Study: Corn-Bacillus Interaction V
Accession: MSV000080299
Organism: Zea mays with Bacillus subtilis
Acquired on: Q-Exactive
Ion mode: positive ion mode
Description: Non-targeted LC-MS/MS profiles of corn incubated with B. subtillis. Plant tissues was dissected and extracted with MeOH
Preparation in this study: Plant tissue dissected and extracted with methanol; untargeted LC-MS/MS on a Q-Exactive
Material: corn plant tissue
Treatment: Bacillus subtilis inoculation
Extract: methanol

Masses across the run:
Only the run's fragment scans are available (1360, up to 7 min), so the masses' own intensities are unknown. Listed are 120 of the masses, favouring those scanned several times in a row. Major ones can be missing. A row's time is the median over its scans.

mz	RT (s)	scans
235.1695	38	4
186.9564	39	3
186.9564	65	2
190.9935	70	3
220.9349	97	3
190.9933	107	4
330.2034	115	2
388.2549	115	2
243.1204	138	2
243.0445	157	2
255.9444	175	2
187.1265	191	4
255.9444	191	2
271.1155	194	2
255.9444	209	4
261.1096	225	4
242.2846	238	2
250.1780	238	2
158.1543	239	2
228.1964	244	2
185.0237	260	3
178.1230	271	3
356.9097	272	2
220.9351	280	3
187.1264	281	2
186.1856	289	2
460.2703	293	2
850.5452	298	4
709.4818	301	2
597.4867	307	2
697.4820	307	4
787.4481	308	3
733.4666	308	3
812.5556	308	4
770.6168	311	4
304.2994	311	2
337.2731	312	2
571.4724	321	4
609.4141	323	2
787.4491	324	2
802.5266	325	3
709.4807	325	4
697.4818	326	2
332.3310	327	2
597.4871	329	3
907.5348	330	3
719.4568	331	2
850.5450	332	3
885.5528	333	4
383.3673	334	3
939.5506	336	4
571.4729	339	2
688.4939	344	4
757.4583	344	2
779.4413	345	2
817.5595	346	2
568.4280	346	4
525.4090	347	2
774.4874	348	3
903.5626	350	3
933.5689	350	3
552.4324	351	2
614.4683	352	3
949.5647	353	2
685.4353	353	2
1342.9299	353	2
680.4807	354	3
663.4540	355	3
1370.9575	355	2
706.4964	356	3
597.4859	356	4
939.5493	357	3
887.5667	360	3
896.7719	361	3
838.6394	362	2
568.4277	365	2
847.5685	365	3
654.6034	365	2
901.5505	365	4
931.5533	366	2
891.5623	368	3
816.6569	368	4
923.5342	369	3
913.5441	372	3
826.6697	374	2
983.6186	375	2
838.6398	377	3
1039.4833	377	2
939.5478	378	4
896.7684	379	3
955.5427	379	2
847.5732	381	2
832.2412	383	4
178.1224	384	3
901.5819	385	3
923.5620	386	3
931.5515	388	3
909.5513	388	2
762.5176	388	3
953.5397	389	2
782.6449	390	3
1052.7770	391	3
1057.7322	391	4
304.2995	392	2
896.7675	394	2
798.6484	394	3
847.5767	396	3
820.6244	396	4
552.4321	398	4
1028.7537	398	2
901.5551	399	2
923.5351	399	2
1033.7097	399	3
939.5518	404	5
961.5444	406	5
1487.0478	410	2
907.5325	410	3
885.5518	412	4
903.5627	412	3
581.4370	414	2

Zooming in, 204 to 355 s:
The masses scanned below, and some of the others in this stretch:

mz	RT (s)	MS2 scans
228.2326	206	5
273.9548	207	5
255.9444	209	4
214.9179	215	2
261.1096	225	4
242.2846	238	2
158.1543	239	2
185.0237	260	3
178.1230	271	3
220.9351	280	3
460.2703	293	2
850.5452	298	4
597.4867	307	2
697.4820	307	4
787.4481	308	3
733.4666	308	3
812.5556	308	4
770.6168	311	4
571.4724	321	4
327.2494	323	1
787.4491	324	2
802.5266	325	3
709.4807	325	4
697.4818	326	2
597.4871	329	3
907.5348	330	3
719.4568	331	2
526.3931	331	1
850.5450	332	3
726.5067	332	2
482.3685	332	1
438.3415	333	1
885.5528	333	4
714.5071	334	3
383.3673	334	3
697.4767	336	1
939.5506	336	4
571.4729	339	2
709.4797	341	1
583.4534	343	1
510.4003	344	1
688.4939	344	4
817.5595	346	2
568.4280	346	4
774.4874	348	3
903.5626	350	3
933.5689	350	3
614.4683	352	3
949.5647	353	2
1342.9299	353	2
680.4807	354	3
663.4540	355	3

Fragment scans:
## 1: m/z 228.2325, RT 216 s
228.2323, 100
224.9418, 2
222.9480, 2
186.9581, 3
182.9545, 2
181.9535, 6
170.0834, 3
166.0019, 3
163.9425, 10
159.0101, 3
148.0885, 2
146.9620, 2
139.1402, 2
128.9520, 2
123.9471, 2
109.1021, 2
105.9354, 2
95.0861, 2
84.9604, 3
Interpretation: Best ion formula, uncertain: C14H30NO+. A better scan would help confirm this.

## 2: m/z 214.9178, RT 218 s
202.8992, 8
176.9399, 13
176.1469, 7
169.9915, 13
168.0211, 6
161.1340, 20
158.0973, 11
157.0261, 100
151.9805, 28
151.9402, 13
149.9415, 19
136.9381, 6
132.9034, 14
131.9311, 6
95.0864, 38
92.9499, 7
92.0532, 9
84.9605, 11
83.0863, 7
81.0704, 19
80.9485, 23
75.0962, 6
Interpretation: Likely inorganic or metal-containing ion. A better scan would help confirm this.

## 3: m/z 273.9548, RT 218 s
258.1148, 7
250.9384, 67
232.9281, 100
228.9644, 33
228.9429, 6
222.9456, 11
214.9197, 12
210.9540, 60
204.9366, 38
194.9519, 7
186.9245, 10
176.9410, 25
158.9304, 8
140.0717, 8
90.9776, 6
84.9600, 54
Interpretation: Likely inorganic or metal-containing ion.

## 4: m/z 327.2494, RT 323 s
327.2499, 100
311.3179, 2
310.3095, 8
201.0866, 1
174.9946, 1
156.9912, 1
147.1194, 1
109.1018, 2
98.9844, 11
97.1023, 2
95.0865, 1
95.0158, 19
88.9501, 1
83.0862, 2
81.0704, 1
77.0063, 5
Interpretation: Best ion formula, uncertain: C17H36NaO4+. This ion alone may not settle the call.

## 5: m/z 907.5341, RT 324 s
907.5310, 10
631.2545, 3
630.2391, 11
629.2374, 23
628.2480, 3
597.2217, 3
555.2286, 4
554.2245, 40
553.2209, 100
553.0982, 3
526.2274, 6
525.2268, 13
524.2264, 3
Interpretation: Best ion formula, uncertain: C55H72N4NaO6+.
Chance of each structure for C55H72N4O6 [M+Na]+: Pheophytin-b, C=Cc1c(C)c2cc3nc(c4c5[nH]c(cc6nc(cc1[nH]2)C(C=O)=C6CC)c(C)c5C(=O)C4C(=O)OC)C(CCC(=O)OCC=C(C)CCCC(C)CCCC(C)CCCC(C)C)C3C: 0.13; none of these: 0.87

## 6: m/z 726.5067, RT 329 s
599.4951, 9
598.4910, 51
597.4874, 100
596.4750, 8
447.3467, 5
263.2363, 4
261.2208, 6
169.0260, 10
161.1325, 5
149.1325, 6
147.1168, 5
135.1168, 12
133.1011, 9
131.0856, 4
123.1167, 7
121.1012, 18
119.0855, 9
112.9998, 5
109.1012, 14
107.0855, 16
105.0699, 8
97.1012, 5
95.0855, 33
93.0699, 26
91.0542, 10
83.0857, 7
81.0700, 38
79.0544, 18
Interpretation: [M+NH4]+ of C40H69O8P; a weak lead is CCC=CCC=CCC=CCCCCCCCC(=O)OC(COC(=O)CCCCCCCC=CCC=CCCCCC)COP(=O)(O)OC or something close to it. Likely class: Glycerophospholipids.
Peak assignments: 79.0544 C6H7+; 81.0700 C6H9+; 83.0857 C6H11+; 91.0542 C7H7+; 93.0699 C7H9+; 95.0855 C7H11+; 97.1012 C7H13+; 105.0699 C8H9+; 107.0855 C8H11+; 109.1012 C8H13+; 112.9998 CH6O4P+; 119.0855 C9H11+; 121.1012 C9H13+; 123.1167 C9H15+; 131.0856 C10H11+; 133.1011 C10H13+; 135.1168 C10H15+; 147.1168 C11H15+; 149.1325 C11H17+; 161.1325 C12H17+; 169.0260 C4H10O5P+; 261.2208 C18H29O+; 447.3467 C28H47O4+

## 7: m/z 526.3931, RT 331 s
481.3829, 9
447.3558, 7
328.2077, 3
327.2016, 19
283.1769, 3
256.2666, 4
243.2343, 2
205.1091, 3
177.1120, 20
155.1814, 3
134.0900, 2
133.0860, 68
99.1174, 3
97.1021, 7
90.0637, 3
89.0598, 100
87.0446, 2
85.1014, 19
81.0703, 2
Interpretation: Best ion formula, uncertain: C26H56NO9+. A better scan would help confirm this.
Peak assignments: 85.1014 C6H13+; 89.0598 C4H9O2+; 97.1021 C7H13+; 133.0860 C6H13O3+; 177.1120 C8H17O4+; 327.2016 C14H31O8+

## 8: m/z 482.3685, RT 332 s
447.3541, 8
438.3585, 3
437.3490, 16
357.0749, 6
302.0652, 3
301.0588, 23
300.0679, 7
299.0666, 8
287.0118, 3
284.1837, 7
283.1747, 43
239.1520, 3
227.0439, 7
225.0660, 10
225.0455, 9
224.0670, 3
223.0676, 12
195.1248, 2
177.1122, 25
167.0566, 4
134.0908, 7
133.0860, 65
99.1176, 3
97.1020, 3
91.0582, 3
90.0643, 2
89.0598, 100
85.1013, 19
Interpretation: C24H52NO8+; most likely C24H48O8 as [M+NH4]+. No structure assigned. Likely class: Carboxylic acids and derivatives.
Peak assignments: 85.1013 C6H13+; 89.0598 C4H9O2+; 133.0860 C6H13O3+; 177.1122 C8H17O4+; 283.1747 C12H27O7+; 437.3490 C23H49O7+ loss of CH3NO

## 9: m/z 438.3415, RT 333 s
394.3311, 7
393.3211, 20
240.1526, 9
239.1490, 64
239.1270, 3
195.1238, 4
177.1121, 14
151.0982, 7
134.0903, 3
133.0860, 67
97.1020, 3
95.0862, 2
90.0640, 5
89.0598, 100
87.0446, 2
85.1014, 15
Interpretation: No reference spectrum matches. Ranked ion formulas (unconfirmed): C22H48NO7+ 0.72. Top candidate: [M+NH4]+ of C22H44O7. Under C22H48NO7+: fragments: 393.3211 C21H45O6+, 239.1490 C10H23O6+, 177.1121 C8H17O4+, 133.0860 C6H13O3+, 89.0598 C4H9O2+, 85.1014 C6H13+. Precursor loses CH3NO to 393.3211.

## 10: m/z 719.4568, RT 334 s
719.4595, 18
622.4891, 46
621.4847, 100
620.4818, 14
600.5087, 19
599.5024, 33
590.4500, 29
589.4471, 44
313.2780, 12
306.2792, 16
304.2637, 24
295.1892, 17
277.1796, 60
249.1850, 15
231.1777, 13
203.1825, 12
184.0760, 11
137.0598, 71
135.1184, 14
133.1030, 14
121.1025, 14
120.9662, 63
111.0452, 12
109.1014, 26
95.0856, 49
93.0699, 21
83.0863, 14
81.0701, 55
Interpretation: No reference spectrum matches. No formula scored well. Low-mass fragments fit 109.1014 C8H13+, 95.0856 C7H11+, 93.0699 C7H9+, 83.0863 C6H11+, 81.0701 C6H9+.

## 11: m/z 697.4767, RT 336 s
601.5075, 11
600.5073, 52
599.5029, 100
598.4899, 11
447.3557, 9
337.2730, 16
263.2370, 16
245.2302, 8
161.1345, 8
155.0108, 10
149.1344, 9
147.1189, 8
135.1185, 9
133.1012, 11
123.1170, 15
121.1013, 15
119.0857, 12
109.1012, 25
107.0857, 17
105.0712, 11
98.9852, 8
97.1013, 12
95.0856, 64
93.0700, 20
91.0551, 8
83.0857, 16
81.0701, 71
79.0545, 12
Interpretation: Tentatively the lipid PA 36:4 (C39H69O8P, [M+H]+).
Peak assignments: 79.0545 C6H7+; 81.0701 C6H9+; 83.0857 C6H11+; 91.0551 C7H7+; 93.0700 C7H9+; 95.0856 C7H11+; 97.1013 C7H13+; 107.0857 C8H11+; 109.1012 C8H13+; 119.0857 C9H11+; 121.1013 C9H13+; 123.1170 C9H15+; 133.1012 C10H13+; 155.0108 C3H8O5P+; 263.2370 C18H31O+; 337.2730 C21H37O3+; 599.5029 C39H67O4+ loss of H3PO4

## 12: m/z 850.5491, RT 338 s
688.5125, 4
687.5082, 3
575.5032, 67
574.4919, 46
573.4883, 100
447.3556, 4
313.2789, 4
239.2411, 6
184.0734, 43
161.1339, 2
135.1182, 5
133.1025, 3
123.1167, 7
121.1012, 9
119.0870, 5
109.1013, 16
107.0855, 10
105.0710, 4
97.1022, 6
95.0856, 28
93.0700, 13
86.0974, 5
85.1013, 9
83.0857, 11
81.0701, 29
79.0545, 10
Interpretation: Level 4: C43H81NO13P+.
Peak assignments: 79.0545 C6H7+; 81.0701 C6H9+; 83.0857 C6H11+; 85.1013 C6H13+; 86.0974 C5H12N+; 93.0700 C7H9+; 95.0856 C7H11+; 97.1022 C7H13+; 107.0855 C8H11+; 109.1013 C8H13+; 121.1012 C9H13+; 123.1167 C9H15+; 184.0734 C5H15NO4P+; 573.4883 C37H65O4+; 575.5032 C37H67O4+

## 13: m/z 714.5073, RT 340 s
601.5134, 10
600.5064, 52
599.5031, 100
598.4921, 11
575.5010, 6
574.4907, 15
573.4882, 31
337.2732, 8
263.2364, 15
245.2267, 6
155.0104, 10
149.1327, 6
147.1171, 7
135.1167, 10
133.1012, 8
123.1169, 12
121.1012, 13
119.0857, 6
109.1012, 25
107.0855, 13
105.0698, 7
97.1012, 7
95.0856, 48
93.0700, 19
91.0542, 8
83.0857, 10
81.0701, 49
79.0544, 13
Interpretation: PE 34:3, C39H72NO8P, [M+H]+; phosphatidylethanolamine by its class-specific fragments.
Peak assignments: 79.0544 C6H7+; 81.0701 C6H9+; 83.0857 C6H11+; 91.0542 C7H7+; 93.0700 C7H9+; 95.0856 C7H11+; 97.1012 C7H13+; 105.0698 C8H9+; 107.0855 C8H11+; 109.1012 C8H13+; 119.0857 C9H11+; 121.1012 C9H13+; 123.1169 C9H15+; 133.1012 C10H13+; 135.1167 C10H15+; 147.1171 C11H15+; 149.1327 C11H17+; 155.0104 C3H8O5P+; 245.2267 C18H29+; 263.2364 C18H31O+; 337.2732 C21H37O3+; 573.4882 C37H65O4+; 575.5010 C37H67O4+

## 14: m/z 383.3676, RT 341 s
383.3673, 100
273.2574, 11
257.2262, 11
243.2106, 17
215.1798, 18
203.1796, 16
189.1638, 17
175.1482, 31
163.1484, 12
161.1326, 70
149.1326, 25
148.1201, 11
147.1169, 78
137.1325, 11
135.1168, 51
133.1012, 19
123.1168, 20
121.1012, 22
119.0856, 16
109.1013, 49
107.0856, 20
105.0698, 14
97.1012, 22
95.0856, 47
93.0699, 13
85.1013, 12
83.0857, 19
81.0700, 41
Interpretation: Composition C28H47+; not identified further.
Peak assignments: 81.0700 C6H9+; 83.0857 C6H11+; 85.1013 C6H13+; 93.0699 C7H9+; 95.0856 C7H11+; 97.1012 C7H13+; 105.0698 C8H9+; 107.0856 C8H11+; 109.1013 C8H13+; 119.0856 C9H11+; 121.1012 C9H13+; 123.1168 C9H15+; 133.1012 C10H13+; 135.1168 C10H15+; 137.1325 C10H17+; 147.1169 C11H15+; 149.1326 C11H17+; 161.1326 C12H17+; 163.1484 C12H19+; 175.1482 C13H19+; 189.1638 C14H21+; 203.1796 C15H23+; 215.1798 C16H23+; 243.2106 C18H27+; 257.2262 C19H29+; 273.2574 C20H33+; 383.3673 C28H47+ precursor
Chance of each structure: Campesterol, CC(C)C(C)CCC(C)C1CCC2C3CC=C4CC(O)CCC4(C)C3CCC12C as [M+H-H2O]+: 0.26; 6alpha-hydroxycampestanol, CC(C)C(C)CCC(C)C1CCC2C3CC(O)C4CC(O)CCC4(C)C3CCC12C as [M+H-2H2O]+: 0.04; none of these: 0.70

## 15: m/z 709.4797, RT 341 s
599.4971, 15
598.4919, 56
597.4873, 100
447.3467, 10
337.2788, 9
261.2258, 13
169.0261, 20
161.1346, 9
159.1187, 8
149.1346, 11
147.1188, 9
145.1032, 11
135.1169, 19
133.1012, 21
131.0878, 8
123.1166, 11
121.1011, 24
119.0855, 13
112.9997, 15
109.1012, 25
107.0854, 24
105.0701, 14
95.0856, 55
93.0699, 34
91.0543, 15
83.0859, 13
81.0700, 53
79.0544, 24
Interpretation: Composition C38H71NaO8P+; not identified further. Likely class: Glycerophospholipids.
Peak assignments: 79.0544 C6H7+; 81.0700 C6H9+; 83.0859 C6H11+; 91.0543 C7H7+; 93.0699 C7H9+; 95.0856 C7H11+; 105.0701 C8H9+; 107.0854 C8H11+; 109.1012 C8H13+; 119.0855 C9H11+; 121.1011 C9H13+; 123.1166 C9H15+; 133.1012 C10H13+; 135.1169 C10H15+; 598.4919 C37H67NaO4+•

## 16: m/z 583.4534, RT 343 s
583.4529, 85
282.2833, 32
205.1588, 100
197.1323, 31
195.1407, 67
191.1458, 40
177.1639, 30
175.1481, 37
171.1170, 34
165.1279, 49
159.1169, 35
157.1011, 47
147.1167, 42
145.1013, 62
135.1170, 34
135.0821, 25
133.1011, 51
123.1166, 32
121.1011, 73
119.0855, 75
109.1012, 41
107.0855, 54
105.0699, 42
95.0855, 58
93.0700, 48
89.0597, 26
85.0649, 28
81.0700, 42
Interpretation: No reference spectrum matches. No formula scored well. Low-mass fragments fit 171.1170 C13H15+, 165.1279 C11H17O+, 159.1169 C12H15+, 157.1011 C12H13+, 147.1167 C11H15+, 145.1013 C11H13+, 135.1170 C10H15+, 133.1011 C10H13+, 123.1166 C9H15+, 121.1011 C9H13+, 119.0855 C9H11+, 109.1012 C8H13+, 107.0855 C8H11+, 105.0699 C8H9+, 95.0855 C7H11+, 93.0700 C7H9+, 89.0597 C4H9O2+, 81.0700 C6H9+.

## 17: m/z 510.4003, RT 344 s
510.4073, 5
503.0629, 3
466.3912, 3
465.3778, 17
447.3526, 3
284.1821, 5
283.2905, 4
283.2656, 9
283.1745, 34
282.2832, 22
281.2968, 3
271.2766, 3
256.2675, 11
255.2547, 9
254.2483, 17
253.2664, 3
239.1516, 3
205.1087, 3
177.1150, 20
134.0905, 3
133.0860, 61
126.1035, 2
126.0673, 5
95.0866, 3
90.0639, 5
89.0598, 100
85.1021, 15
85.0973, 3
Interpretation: Best ion formula, uncertain: C26H56NO8+.
Peak assignments: 85.1021 C6H13+; 89.0598 C4H9O2+; 133.0860 C6H13O3+; 177.1150 C11H15NO+•; 254.2483 C16H32NO+; 283.1745 C12H27O7+; 465.3778 C25H53O7+ loss of CH3NO
Chance of each structure for C26H52O8 [M+NH4]+: CCCCCCCCCCCCCC(=O)OCCOCCOCCOCCOCCOCCO: 0.19; none of these: 0.81

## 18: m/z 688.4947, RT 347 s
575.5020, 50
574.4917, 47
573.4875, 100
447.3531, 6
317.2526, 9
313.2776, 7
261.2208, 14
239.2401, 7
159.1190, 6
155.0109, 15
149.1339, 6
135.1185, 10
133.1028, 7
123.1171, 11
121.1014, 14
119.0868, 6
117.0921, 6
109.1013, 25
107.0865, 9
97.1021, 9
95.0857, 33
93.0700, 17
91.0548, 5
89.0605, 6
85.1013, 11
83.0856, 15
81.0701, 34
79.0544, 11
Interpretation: Composition C37H71NO8P+; not identified further. Likely class: Glycerophospholipids.
Peak assignments: 79.0544 C6H7+; 81.0701 C6H9+; 83.0856 C6H11+; 85.1013 C6H13+; 91.0548 C7H7+; 93.0700 C7H9+; 95.0857 C7H11+; 97.1021 C7H13+; 107.0865 C8H11+; 109.1013 C8H13+; 121.1014 C9H13+; 123.1171 C9H15+; 155.0109 C3H8O5P+; 261.2208 C18H29O+

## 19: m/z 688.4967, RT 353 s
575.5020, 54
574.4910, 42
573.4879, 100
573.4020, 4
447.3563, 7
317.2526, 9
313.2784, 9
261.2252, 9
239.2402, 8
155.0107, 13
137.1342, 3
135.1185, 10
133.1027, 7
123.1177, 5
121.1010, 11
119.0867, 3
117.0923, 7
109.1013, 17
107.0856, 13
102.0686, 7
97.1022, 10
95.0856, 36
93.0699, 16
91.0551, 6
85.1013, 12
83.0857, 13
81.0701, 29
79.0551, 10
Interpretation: Composition C37H71NO8P+; not identified further. Likely class: Glycerophospholipids.
Peak assignments: 79.0551 C6H7+; 81.0701 C6H9+; 83.0857 C6H11+; 85.1013 C6H13+; 91.0551 C7H7+; 93.0699 C7H9+; 95.0856 C7H11+; 97.1022 C7H13+; 107.0856 C8H11+; 109.1013 C8H13+; 121.1010 C9H13+; 123.1177 C9H15+; 155.0107 C3H8O5P+

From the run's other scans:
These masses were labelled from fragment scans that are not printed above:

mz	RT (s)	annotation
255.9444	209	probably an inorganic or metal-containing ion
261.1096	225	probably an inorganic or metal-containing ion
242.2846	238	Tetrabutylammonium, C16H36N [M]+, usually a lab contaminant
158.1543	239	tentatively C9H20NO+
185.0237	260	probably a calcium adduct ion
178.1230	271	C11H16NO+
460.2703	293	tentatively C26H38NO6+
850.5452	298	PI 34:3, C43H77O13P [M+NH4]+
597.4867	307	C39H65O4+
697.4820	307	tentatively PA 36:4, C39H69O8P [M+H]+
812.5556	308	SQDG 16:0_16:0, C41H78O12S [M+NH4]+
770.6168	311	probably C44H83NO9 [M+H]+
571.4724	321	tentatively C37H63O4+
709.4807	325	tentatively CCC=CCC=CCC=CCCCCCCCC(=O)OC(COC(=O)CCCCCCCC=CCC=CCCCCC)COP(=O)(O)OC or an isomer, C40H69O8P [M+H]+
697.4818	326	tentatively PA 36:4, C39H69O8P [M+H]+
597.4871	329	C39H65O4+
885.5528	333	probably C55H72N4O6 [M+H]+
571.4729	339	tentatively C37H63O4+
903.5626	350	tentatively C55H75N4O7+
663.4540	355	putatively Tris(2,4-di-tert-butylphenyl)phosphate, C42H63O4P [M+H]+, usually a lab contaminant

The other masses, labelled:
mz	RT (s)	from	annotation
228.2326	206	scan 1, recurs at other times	tentatively C14H30NO+ (perhaps background, or a peak's tail)
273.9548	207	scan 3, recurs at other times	probably an inorganic or metal-containing ion (perhaps background, or a peak's tail)
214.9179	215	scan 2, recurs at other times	probably an inorganic or metal-containing ion (perhaps background, or a peak's tail)
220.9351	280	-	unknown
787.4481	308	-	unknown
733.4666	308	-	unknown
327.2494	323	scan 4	tentatively C17H36NaO4+
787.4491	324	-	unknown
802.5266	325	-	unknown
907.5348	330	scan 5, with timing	probably [M+Na]+ of the molecule that gives 885.5528 (C55H72N4O6)
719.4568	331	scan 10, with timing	probably [M+Na]+ of the molecule that gives 697.4767 (tentatively PA 36:4)
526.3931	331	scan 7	tentatively C26H56NO9+
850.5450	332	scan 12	C43H81NO13P+
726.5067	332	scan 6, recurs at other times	tentatively CCC=CCC=CCC=CCCCCCCCC(=O)OC(COC(=O)CCCCCCCC=CCC=CCCCCC)COP(=O)(O)OC or an isomer, C40H69O8P [M+NH4]+ (perhaps background, or a peak's tail)
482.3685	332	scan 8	probably C24H48O8 [M+NH4]+
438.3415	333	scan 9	unknown
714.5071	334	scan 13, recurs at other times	PE 34:3, C39H72NO8P [M+H]+ (perhaps background, or a peak's tail)
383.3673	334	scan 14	C28H47+
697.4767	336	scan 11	tentatively PA 36:4, C39H69O8P [M+H]+
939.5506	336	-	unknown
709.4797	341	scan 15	C38H71NaO8P+
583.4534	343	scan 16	unknown
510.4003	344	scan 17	tentatively C26H56NO8+
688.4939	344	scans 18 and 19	C37H71NO8P+
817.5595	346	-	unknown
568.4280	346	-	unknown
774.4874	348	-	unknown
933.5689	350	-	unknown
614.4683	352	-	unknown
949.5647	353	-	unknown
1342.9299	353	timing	probably [2M+NH4]+ of the molecule that gives 663.4540 (putatively Tris(2,4-di-tert-butylphenyl)phosphate), usually a lab contaminant
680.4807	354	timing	probably [M+NH4]+ of the molecule that gives 663.4540 (putatively Tris(2,4-di-tert-butylphenyl)phosphate), usually a lab contaminant

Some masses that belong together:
- At 333 s, 2 masses probably come from one molecule, C55H72N4O6: 885.5528 [M+H]+ and 907.5348 [M+Na]+.
- At 336 s, 2 masses probably come from one molecule, tentatively PA 36:4 (C39H69O8P): 697.4767 [M+H]+ and 719.4568 [M+Na]+.
- At 355 s, 3 masses probably come from one molecule, putatively Tris(2,4-di-tert-butylphenyl)phosphate (C42H63O4P), usually a lab contaminant: 663.4540 [M+H]+, 680.4807 [M+NH4]+ and 1342.9299 [2M+NH4]+.